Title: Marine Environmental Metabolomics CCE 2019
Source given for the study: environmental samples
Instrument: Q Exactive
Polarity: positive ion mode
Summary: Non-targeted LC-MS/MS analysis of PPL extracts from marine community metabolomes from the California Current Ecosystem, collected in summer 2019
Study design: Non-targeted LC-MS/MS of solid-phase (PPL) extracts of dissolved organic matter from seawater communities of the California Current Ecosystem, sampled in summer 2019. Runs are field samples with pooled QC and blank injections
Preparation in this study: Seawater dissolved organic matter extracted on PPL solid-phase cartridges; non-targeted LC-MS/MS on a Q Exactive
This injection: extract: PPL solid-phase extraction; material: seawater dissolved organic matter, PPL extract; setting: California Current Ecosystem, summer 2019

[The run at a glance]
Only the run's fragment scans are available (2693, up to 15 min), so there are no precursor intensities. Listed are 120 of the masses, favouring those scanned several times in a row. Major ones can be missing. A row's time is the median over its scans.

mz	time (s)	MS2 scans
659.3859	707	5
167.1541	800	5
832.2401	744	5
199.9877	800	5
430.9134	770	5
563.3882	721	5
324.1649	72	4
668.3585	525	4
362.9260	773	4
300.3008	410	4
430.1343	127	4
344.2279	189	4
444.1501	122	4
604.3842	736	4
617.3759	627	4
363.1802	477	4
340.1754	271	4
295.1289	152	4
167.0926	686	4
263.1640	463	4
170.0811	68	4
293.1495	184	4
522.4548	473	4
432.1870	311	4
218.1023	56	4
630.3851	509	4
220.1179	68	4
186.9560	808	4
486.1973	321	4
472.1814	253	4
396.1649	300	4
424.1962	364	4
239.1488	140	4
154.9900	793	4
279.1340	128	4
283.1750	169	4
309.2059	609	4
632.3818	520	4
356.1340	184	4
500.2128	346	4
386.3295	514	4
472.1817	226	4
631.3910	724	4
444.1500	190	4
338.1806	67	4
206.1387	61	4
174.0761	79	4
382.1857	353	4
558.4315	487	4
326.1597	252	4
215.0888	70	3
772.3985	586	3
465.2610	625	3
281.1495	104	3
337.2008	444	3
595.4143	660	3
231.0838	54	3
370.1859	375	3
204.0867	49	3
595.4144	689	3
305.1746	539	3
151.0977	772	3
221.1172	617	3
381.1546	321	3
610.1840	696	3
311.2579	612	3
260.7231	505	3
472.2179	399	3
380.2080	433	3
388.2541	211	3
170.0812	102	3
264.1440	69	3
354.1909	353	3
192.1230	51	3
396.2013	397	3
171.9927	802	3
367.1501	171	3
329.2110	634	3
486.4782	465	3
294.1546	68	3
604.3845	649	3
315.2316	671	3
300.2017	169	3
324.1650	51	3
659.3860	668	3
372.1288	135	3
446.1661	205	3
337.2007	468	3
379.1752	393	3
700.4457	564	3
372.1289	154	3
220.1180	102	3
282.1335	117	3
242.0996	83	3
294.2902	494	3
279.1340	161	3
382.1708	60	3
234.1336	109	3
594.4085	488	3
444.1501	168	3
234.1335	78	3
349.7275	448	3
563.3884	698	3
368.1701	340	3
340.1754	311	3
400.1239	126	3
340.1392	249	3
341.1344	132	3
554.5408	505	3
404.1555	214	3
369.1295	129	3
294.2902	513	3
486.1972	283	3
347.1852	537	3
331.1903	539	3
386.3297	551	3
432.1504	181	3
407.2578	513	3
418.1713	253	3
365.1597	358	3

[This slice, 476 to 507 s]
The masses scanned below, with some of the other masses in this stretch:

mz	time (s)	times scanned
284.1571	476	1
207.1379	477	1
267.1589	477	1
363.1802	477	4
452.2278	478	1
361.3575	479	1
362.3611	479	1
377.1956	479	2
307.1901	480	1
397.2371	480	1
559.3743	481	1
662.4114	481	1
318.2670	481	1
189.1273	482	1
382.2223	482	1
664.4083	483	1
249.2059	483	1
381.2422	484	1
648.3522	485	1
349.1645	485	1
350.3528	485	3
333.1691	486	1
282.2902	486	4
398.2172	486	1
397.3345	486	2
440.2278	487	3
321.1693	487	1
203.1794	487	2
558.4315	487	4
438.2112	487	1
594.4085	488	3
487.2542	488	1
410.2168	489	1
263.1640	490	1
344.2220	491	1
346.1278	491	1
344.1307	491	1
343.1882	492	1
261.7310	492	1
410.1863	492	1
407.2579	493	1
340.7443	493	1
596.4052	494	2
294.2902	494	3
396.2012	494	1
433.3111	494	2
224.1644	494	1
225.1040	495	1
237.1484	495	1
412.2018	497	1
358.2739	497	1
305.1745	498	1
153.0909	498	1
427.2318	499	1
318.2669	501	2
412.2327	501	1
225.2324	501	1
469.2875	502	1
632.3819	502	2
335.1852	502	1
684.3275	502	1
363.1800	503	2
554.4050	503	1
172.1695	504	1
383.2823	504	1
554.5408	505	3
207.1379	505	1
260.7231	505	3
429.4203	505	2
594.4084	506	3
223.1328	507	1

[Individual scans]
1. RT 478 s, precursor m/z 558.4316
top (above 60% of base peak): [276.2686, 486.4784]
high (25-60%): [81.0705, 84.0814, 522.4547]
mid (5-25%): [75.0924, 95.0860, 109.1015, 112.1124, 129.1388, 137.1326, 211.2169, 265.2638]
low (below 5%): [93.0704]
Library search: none. No formula scored well. By mass alone: 137.1326 C10H17+, 129.1388 C7H17N2+, 112.1124 C7H14N+, 109.1015 C8H13+, 95.0860 C7H11+, 84.0814 C5H10N+, 81.0705 C6H9+, 75.0924 C3H11N2+.

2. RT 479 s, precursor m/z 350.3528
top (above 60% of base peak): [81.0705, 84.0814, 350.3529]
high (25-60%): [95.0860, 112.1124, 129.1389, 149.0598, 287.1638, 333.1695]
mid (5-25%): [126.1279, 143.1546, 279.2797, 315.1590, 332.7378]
Tentatively CC(C)=CCCC(C)=CCCC(C)=CCNCCCNCCCCN or a related isomer (C22H43N3, [M+H]+).
Peak assignments: 350.3529 = C22H44N3+ precursor | 279.2797 = C18H35N2+ (loss of C4H9N) | 143.1546 = C8H19N2+ | 129.1389 = C7H17N2+ | 126.1279 = C8H16N+ | 112.1124 = C7H14N+ | 95.0860 = C7H11+ | 84.0814 = C5H10N+ | 81.0705 = C6H9+

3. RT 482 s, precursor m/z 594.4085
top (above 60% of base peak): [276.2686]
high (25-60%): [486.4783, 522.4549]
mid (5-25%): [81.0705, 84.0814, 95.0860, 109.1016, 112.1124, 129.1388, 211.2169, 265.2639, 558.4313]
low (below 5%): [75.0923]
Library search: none. No formula scored well. By mass alone: 129.1388 C7H17N2+, 112.1124 C7H14N+, 109.1016 C8H13+, 95.0860 C7H11+, 84.0814 C5H10N+, 81.0705 C6H9+.

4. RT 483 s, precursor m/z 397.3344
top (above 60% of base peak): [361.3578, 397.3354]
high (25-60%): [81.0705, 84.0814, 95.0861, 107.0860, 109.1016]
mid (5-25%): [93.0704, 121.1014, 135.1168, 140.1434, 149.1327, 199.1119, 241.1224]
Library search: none. No formula scored well. By mass alone: 149.1327 C11H17+, 140.1434 C9H18N+, 135.1168 C10H15+, 121.1014 C9H13+, 109.1016 C8H13+, 107.0860 C8H11+, 95.0861 C7H11+, 93.0704 C7H9+, 84.0814 C5H10N+, 81.0705 C6H9+.

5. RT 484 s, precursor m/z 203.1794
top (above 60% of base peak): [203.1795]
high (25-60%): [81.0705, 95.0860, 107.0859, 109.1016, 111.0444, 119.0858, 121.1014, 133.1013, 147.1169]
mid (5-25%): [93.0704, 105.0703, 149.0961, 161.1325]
Ion formula C15H23+; adduct and structure open.
Peak assignments: 203.1795 = C15H23+ precursor | 161.1325 = C12H17+ (loss of C3H6) | 147.1169 = C11H15+ (loss of C4H8) | 133.1013 = C10H13+ (loss of C5H10) | 121.1014 = C9H13+ (loss of C6H10) | 119.0858 = C9H11+ (loss of C6H12) | 109.1016 = C8H13+ (loss of C7H10) | 107.0859 = C8H11+ (loss of C7H12) | 105.0703 = C8H9+ (loss of C7H14) | 95.0860 = C7H11+ | 93.0704 = C7H9+ | 81.0705 = C6H9+

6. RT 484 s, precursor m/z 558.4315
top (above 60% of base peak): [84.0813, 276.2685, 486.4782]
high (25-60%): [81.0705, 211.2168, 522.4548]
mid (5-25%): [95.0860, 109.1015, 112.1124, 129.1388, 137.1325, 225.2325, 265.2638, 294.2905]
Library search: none. No formula scored well. By mass alone: 137.1325 C10H17+, 129.1388 C7H17N2+, 112.1124 C7H14N+, 109.1015 C8H13+, 95.0860 C7H11+, 84.0813 C5H10N+, 81.0705 C6H9+.

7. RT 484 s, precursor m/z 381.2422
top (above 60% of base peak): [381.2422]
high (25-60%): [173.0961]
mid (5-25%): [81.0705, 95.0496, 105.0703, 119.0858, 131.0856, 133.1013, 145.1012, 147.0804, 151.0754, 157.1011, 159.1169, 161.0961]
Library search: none. No formula scored well. By mass alone: 159.1169 C12H15+, 157.1011 C12H13+, 145.1012 C11H13+, 133.1013 C10H13+, 131.0856 C10H11+, 119.0858 C9H11+, 105.0703 C8H9+, 95.0496 C6H7O+, 81.0705 C6H9+.

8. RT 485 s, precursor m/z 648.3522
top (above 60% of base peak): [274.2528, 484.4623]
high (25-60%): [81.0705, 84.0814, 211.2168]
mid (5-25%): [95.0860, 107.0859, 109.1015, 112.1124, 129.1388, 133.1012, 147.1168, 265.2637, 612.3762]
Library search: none. No formula scored well. Losses from the precursor: HCl to 612.3762. By mass alone: 147.1168 C11H15+, 133.1012 C10H13+, 129.1388 C7H17N2+, 112.1124 C7H14N+, 109.1015 C8H13+, 107.0859 C8H11+, 95.0860 C7H11+, 84.0814 C5H10N+, 81.0705 C6H9+.

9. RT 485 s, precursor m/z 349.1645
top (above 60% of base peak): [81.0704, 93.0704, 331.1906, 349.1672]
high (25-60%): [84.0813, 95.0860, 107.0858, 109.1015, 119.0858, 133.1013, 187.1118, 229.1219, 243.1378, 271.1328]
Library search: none. No formula scored well. Losses from the precursor: C6H10O5 to 187.1118. By mass alone: 133.1013 C10H13+, 119.0858 C9H11+, 109.1015 C8H13+, 107.0858 C8H11+, 95.0860 C7H11+, 93.0704 C7H9+, 84.0813 C5H10N+, 81.0704 C6H9+.

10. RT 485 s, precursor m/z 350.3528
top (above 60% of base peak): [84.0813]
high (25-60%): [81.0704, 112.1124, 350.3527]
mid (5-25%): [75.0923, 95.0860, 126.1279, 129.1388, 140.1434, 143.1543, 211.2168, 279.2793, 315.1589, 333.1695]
Tentatively CC(C)=CCCC(C)=CCCC(C)=CCNCCCNCCCCN or a related isomer (C22H43N3, [M+H]+).
Peak assignments: 350.3527 = C22H44N3+ precursor | 279.2793 = C18H35N2+ (loss of C4H9N) | 211.2168 = C13H27N2+ | 143.1543 = C8H19N2+ | 140.1434 = C9H18N+ | 129.1388 = C7H17N2+ | 126.1279 = C8H16N+ | 112.1124 = C7H14N+ | 95.0860 = C7H11+ | 84.0813 = C5H10N+ | 81.0704 = C6H9+ | 75.0923 = C3H11N2+

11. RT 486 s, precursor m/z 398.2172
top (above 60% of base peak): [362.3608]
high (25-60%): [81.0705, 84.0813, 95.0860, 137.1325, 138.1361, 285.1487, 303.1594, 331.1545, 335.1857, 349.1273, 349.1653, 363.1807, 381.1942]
Ion formula C20H32NO7+; adduct and structure open.
Peak assignments: 363.1807 = C20H27O6+ (loss of H2O + NH3) | 349.1653 = C19H25O6+ | 335.1857 = C19H27O5+ (loss of CH5NO2) | 331.1545 = C19H23O5+ | 303.1594 = C18H23O4+ | 285.1487 = C18H21O3+ | 137.1325 = C10H17+ | 95.0860 = C7H11+ | 81.0705 = C6H9+

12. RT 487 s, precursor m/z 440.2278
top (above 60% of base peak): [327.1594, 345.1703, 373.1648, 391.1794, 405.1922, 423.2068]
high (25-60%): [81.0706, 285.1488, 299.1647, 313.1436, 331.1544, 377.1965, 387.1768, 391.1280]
C22H34NO8+; most likely C22H30O8 as [M+NH4]+. No structure assigned.
Peak assignments: 405.1922 = C22H29O7+ (loss of H2O + NH3) | 377.1965 = C21H29O6+ (loss of CH5NO2) | 373.1648 = C21H25O6+ | 345.1703 = C20H25O5+ | 331.1544 = C19H23O5+ | 327.1594 = C20H23O4+ | 313.1436 = C19H21O4+ | 299.1647 = C19H23O3+ | 81.0706 = C6H9+

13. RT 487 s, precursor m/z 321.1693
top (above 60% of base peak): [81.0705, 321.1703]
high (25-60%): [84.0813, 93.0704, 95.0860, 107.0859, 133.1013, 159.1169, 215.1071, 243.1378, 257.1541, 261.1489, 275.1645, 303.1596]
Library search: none. No formula scored well. Losses from the precursor: H2O to 303.1596, CH2O2 to 275.1645, C2H4O2 to 261.1489, CH2O2 + H2O to 257.1541. By mass alone: 159.1169 C12H15+, 133.1013 C10H13+, 107.0859 C8H11+, 95.0860 C7H11+, 93.0704 C7H9+, 84.0813 C5H10N+, 81.0705 C6H9+.

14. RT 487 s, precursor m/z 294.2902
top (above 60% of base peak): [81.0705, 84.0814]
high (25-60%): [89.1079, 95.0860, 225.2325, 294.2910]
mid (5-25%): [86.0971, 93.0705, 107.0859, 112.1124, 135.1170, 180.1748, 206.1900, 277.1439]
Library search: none. Ranked ion formulas (unconfirmed): C18H36N3+, score 0.53. Top candidate: [M+H]+ of C18H35N3. If C18H36N3+: assigned ions: 225.2325 C14H29N2+, 206.1900 C14H24N+, 180.1748 C12H22N+, 135.1170 C10H15+, 112.1124 C7H14N+, 107.0859 C8H11+, 95.0860 C7H11+, 93.0705 C7H9+, 89.1079 C4H13N2+, 86.0971 C5H12N+, 84.0814 C5H10N+, 81.0705 C6H9+.

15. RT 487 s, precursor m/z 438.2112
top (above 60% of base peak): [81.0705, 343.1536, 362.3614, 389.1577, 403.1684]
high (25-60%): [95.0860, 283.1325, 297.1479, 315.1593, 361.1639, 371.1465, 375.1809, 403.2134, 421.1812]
Ion formula C22H32NO8+; adduct and structure open.
Peak assignments: 375.1809 = C21H27O6+ (loss of CH5NO2) | 343.1536 = C20H23O5+ | 315.1593 = C19H23O4+ | 95.0860 = C7H11+ | 81.0705 = C6H9+

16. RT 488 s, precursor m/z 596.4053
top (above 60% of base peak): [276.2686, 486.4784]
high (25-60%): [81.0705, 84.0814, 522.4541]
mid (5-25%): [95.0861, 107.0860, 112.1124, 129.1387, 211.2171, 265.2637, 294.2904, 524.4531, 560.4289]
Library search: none. No formula scored well. Losses from the precursor: HCl to 560.4289. By mass alone: 129.1387 C7H17N2+, 112.1124 C7H14N+, 107.0860 C8H11+, 95.0861 C7H11+, 84.0814 C5H10N+, 81.0705 C6H9+.

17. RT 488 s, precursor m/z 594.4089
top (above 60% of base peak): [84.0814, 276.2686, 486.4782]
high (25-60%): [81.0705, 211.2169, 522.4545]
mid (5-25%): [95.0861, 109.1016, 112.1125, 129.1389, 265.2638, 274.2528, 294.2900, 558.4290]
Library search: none. No formula scored well. By mass alone: 129.1389 C7H17N2+, 112.1125 C7H14N+, 109.1016 C8H13+, 95.0861 C7H11+, 84.0814 C5H10N+, 81.0705 C6H9+.

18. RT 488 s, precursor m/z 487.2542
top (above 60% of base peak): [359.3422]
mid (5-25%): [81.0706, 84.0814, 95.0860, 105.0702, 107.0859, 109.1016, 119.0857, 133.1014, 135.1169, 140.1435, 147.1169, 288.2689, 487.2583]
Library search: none. No formula scored well. By mass alone: 147.1169 C11H15+, 140.1435 C9H18N+, 135.1169 C10H15+, 133.1014 C10H13+, 119.0857 C9H11+, 109.1016 C8H13+, 107.0859 C8H11+, 105.0702 C8H9+, 95.0860 C7H11+, 84.0814 C5H10N+, 81.0706 C6H9+.

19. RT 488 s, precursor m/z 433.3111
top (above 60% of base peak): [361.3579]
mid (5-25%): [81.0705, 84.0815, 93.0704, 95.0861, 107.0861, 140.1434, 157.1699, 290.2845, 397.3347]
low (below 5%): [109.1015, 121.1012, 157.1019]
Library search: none. No formula scored well. Losses from the precursor: HCl to 397.3347. By mass alone: 157.1699 C9H21N2+, 140.1434 C9H18N+, 107.0861 C8H11+, 95.0861 C7H11+, 93.0704 C7H9+, 84.0815 C5H10N+, 81.0705 C6H9+.

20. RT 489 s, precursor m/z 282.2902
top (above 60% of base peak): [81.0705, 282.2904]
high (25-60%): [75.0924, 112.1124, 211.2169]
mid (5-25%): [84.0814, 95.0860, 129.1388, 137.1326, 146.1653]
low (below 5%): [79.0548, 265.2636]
C17H36N3+; most likely C17H35N3 as [M+H]+. No structure assigned.
Structure candidates for C17H35N3 [M+H]+, most likely first: CC(C)=CCCC(C)=CCNCCCNCCCCN (in silico), p=8% | CC(C)=CCCC(C)=CCNCCCCNCCCN (in silico), p=6% | none of these, p=86%
Peak assignments: 282.2904 = C17H36N3+ precursor | 265.2636 = C17H33N2+ (loss of NH3) | 211.2169 = C13H27N2+ (loss of C4H9N) | 146.1653 = C7H20N3+ | 137.1326 = C10H17+ | 129.1388 = C7H17N2+ | 112.1124 = C7H14N+ | 95.0860 = C7H11+ | 84.0814 = C5H10N+ | 81.0705 = C6H9+ | 79.0548 = C6H7+ | 75.0924 = C3H11N2+

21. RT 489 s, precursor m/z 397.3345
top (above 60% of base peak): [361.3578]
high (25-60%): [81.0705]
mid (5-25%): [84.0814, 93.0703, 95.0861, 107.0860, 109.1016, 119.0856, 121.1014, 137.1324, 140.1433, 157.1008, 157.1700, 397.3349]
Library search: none. No formula scored well. By mass alone: 157.1700 C9H21N2+, 140.1433 C9H18N+, 137.1324 C10H17+, 121.1014 C9H13+, 119.0856 C9H11+, 109.1016 C8H13+, 107.0860 C8H11+, 95.0861 C7H11+, 93.0703 C7H9+, 84.0814 C5H10N+, 81.0705 C6H9+.

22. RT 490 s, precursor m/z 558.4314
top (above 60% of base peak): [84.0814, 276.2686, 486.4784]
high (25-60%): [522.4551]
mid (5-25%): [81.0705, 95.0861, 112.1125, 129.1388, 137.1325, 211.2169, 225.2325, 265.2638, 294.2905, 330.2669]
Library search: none. No formula scored well. Losses from the precursor: HCl to 522.4551. By mass alone: 137.1325 C10H17+, 129.1388 C7H17N2+, 112.1125 C7H14N+, 95.0861 C7H11+, 84.0814 C5H10N+, 81.0705 C6H9+.

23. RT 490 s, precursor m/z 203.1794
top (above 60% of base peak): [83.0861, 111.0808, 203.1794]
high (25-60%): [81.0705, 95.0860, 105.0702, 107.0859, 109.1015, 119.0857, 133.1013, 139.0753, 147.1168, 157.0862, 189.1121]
Ion formula C15H23+; adduct and structure open.
Peak assignments: 203.1794 = C15H23+ precursor | 147.1168 = C11H15+ (loss of C4H8) | 133.1013 = C10H13+ (loss of C5H10) | 119.0857 = C9H11+ (loss of C6H12) | 109.1015 = C8H13+ (loss of C7H10) | 107.0859 = C8H11+ (loss of C7H12) | 105.0702 = C8H9+ (loss of C7H14) | 95.0860 = C7H11+ | 83.0861 = C6H11+ | 81.0705 = C6H9+

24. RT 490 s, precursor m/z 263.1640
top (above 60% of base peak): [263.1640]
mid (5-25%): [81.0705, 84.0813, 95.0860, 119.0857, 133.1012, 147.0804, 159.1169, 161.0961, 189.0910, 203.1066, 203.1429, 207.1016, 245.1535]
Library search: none. No formula scored well. Losses from the precursor: H2O to 245.1535, C4H8 to 207.1016, C2H4O2 to 203.1429. By mass alone: 159.1169 C12H15+, 133.1012 C10H13+, 119.0857 C9H11+, 95.0860 C7H11+, 84.0813 C5H10N+, 81.0705 C6H9+.

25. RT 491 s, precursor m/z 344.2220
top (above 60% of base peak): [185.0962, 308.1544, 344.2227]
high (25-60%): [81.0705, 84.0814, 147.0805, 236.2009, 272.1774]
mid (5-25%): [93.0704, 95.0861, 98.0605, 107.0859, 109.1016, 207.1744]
Ion formula C21H30NO3+; adduct and structure open. This scan alone may not settle the call.
Peak assignments: 344.2227 = C21H30NO3+ precursor | 272.1774 = C18H24O2+• | 236.2009 = C15H26NO+ | 207.1744 = C14H23O+ | 185.0962 = C13H13O+ | 147.0805 = C10H11O+ | 109.1016 = C8H13+ | 107.0859 = C8H11+ | 98.0605 = C5H8NO+ | 95.0861 = C7H11+ | 93.0704 = C7H9+ | 84.0814 = C5H10N+ | 81.0705 = C6H9+

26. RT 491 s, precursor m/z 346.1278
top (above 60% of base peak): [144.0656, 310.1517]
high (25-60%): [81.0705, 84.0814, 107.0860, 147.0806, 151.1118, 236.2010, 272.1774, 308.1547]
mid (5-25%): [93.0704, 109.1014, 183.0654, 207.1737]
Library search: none. No formula scored well. Losses from the precursor: HCl to 310.1517. By mass alone: 144.0656 C6H10NO3+, 109.1014 C8H13+, 107.0860 C8H11+, 93.0704 C7H9+, 84.0814 C5H10N+, 81.0705 C6H9+.

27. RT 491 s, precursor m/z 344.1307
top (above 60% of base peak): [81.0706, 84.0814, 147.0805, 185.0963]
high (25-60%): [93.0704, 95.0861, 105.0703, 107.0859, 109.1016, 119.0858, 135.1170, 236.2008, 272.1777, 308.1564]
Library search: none. Ranked ion formulas (unconfirmed): C19H22NO3S+, score 0.53. Top candidate: [M+H]+ of C19H21NO3S. If C19H22NO3S+: fragment formulas: 185.0963 C13H13O+, 147.0805 C10H11O+, 135.1170 C10H15+, 119.0858 C9H11+, 109.1016 C8H13+, 107.0859 C8H11+, 105.0703 C8H9+, 95.0861 C7H11+, 93.0704 C7H9+, 84.0814 C5H10N+, 81.0706 C6H9+.

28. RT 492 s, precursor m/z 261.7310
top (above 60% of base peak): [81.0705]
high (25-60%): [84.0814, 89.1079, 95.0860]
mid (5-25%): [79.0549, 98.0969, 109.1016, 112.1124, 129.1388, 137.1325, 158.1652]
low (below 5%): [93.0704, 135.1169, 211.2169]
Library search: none. No formula scored well.

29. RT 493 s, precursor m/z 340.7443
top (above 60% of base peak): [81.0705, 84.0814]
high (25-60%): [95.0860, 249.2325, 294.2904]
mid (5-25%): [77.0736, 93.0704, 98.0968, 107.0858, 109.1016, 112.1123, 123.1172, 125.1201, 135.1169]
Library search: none. No formula scored well. By mass alone: 135.1169 C10H15+, 123.1172 C9H15+, 112.1123 C7H14N+, 109.1016 C8H13+, 107.0858 C8H11+, 98.0968 C6H12N+, 95.0860 C7H11+, 93.0704 C7H9+, 84.0814 C5H10N+, 81.0705 C6H9+.

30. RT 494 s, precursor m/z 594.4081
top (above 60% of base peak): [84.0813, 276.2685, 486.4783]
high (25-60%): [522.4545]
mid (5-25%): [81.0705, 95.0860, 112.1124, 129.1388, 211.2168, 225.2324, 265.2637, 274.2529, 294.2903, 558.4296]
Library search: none. No formula scored well. By mass alone: 129.1388 C7H17N2+, 112.1124 C7H14N+, 95.0860 C7H11+, 84.0813 C5H10N+, 81.0705 C6H9+.

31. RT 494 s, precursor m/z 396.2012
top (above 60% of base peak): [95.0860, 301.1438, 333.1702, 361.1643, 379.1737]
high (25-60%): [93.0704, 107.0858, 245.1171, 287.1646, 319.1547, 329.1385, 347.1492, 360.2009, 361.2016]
Ion formula C20H30NO7+; adduct and structure open.
Peak assignments: 361.1643 = C20H25O6+ (loss of H2O + NH3) | 347.1492 = C19H23O6+ | 333.1702 = C19H25O5+ (loss of CH5NO2) | 329.1385 = C19H21O5+ | 319.1547 = C18H23O5+ (loss of C2H7NO2) | 301.1438 = C18H21O4+ | 287.1646 = C18H23O3+ | 245.1171 = C15H17O3+ | 107.0858 = C8H11+ | 95.0860 = C7H11+ | 93.0704 = C7H9+

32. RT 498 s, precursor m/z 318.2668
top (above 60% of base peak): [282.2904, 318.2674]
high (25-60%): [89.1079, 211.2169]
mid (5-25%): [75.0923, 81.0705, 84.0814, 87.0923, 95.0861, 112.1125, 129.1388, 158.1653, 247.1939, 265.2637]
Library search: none. No formula scored well. Losses from the precursor: HCl to 282.2904. By mass alone: 158.1653 C8H20N3+, 129.1388 C7H17N2+, 112.1125 C7H14N+, 95.0861 C7H11+, 89.1079 C4H13N2+, 87.0923 C4H11N2+, 84.0814 C5H10N+, 81.0705 C6H9+, 75.0923 C3H11N2+.

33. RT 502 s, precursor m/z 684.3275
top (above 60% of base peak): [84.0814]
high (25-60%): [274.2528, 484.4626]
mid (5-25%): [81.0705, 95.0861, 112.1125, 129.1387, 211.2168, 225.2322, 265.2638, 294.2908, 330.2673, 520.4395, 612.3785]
Best ion formula, uncertain: C39H46N3O8+.
Peak assignments: 274.2528 = C19H32N+ | 265.2638 = C17H33N2+ | 211.2168 = C13H27N2+ | 129.1387 = C7H17N2+ | 112.1125 = C7H14N+ | 95.0861 = C7H11+ | 84.0814 = C5H10N+ | 81.0705 = C6H9+

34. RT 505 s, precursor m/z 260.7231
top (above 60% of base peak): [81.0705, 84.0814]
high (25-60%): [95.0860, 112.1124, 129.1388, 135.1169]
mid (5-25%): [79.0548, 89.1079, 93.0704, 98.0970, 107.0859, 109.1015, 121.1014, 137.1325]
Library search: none. No formula scored well.

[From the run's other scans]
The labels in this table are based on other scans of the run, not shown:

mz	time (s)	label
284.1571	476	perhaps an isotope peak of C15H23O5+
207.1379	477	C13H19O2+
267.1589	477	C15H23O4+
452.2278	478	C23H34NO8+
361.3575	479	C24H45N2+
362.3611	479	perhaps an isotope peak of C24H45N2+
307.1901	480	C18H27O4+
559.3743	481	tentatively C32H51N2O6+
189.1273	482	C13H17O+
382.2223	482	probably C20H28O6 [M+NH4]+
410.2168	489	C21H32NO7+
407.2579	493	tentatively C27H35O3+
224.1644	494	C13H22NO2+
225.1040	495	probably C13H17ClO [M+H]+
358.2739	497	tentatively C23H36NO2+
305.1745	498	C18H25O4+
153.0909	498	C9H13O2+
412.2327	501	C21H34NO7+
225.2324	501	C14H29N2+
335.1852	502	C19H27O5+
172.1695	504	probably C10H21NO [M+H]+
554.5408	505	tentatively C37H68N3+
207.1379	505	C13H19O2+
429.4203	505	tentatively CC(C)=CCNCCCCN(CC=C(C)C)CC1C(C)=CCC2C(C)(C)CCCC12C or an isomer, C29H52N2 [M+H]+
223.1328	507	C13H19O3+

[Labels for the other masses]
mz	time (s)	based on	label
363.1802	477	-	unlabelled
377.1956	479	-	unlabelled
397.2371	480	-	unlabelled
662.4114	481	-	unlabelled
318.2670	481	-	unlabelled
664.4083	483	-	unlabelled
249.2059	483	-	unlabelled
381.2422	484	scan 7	unlabelled
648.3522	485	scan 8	unlabelled
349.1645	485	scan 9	unlabelled
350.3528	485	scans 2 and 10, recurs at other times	tentatively CC(C)=CCCC(C)=CCCC(C)=CCNCCCNCCCCN or an isomer, C22H43N3 [M+H]+ (perhaps background, or a peak's tail)
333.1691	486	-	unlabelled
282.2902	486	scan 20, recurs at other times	probably C17H35N3 [M+H]+ (perhaps background, or a peak's tail)
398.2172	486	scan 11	C20H32NO7+
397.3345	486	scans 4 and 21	unlabelled
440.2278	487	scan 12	probably C22H30O8 [M+NH4]+
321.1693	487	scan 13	unlabelled
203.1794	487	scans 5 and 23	C15H23+
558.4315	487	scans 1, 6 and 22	unlabelled
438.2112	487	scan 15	C22H32NO8+
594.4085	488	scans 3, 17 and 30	unlabelled
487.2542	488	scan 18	unlabelled
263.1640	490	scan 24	unlabelled
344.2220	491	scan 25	probably C21H30NO3+
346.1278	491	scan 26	unlabelled
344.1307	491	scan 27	unlabelled
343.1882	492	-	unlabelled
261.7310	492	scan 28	unlabelled
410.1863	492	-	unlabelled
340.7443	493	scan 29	unlabelled
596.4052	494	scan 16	unlabelled
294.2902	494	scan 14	unlabelled
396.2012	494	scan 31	C20H30NO7+
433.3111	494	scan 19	unlabelled
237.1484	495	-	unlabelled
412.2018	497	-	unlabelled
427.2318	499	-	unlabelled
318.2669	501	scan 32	unlabelled
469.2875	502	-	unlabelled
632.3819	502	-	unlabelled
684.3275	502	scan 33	tentatively C39H46N3O8+
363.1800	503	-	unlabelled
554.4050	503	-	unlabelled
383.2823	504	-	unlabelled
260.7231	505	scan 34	unlabelled
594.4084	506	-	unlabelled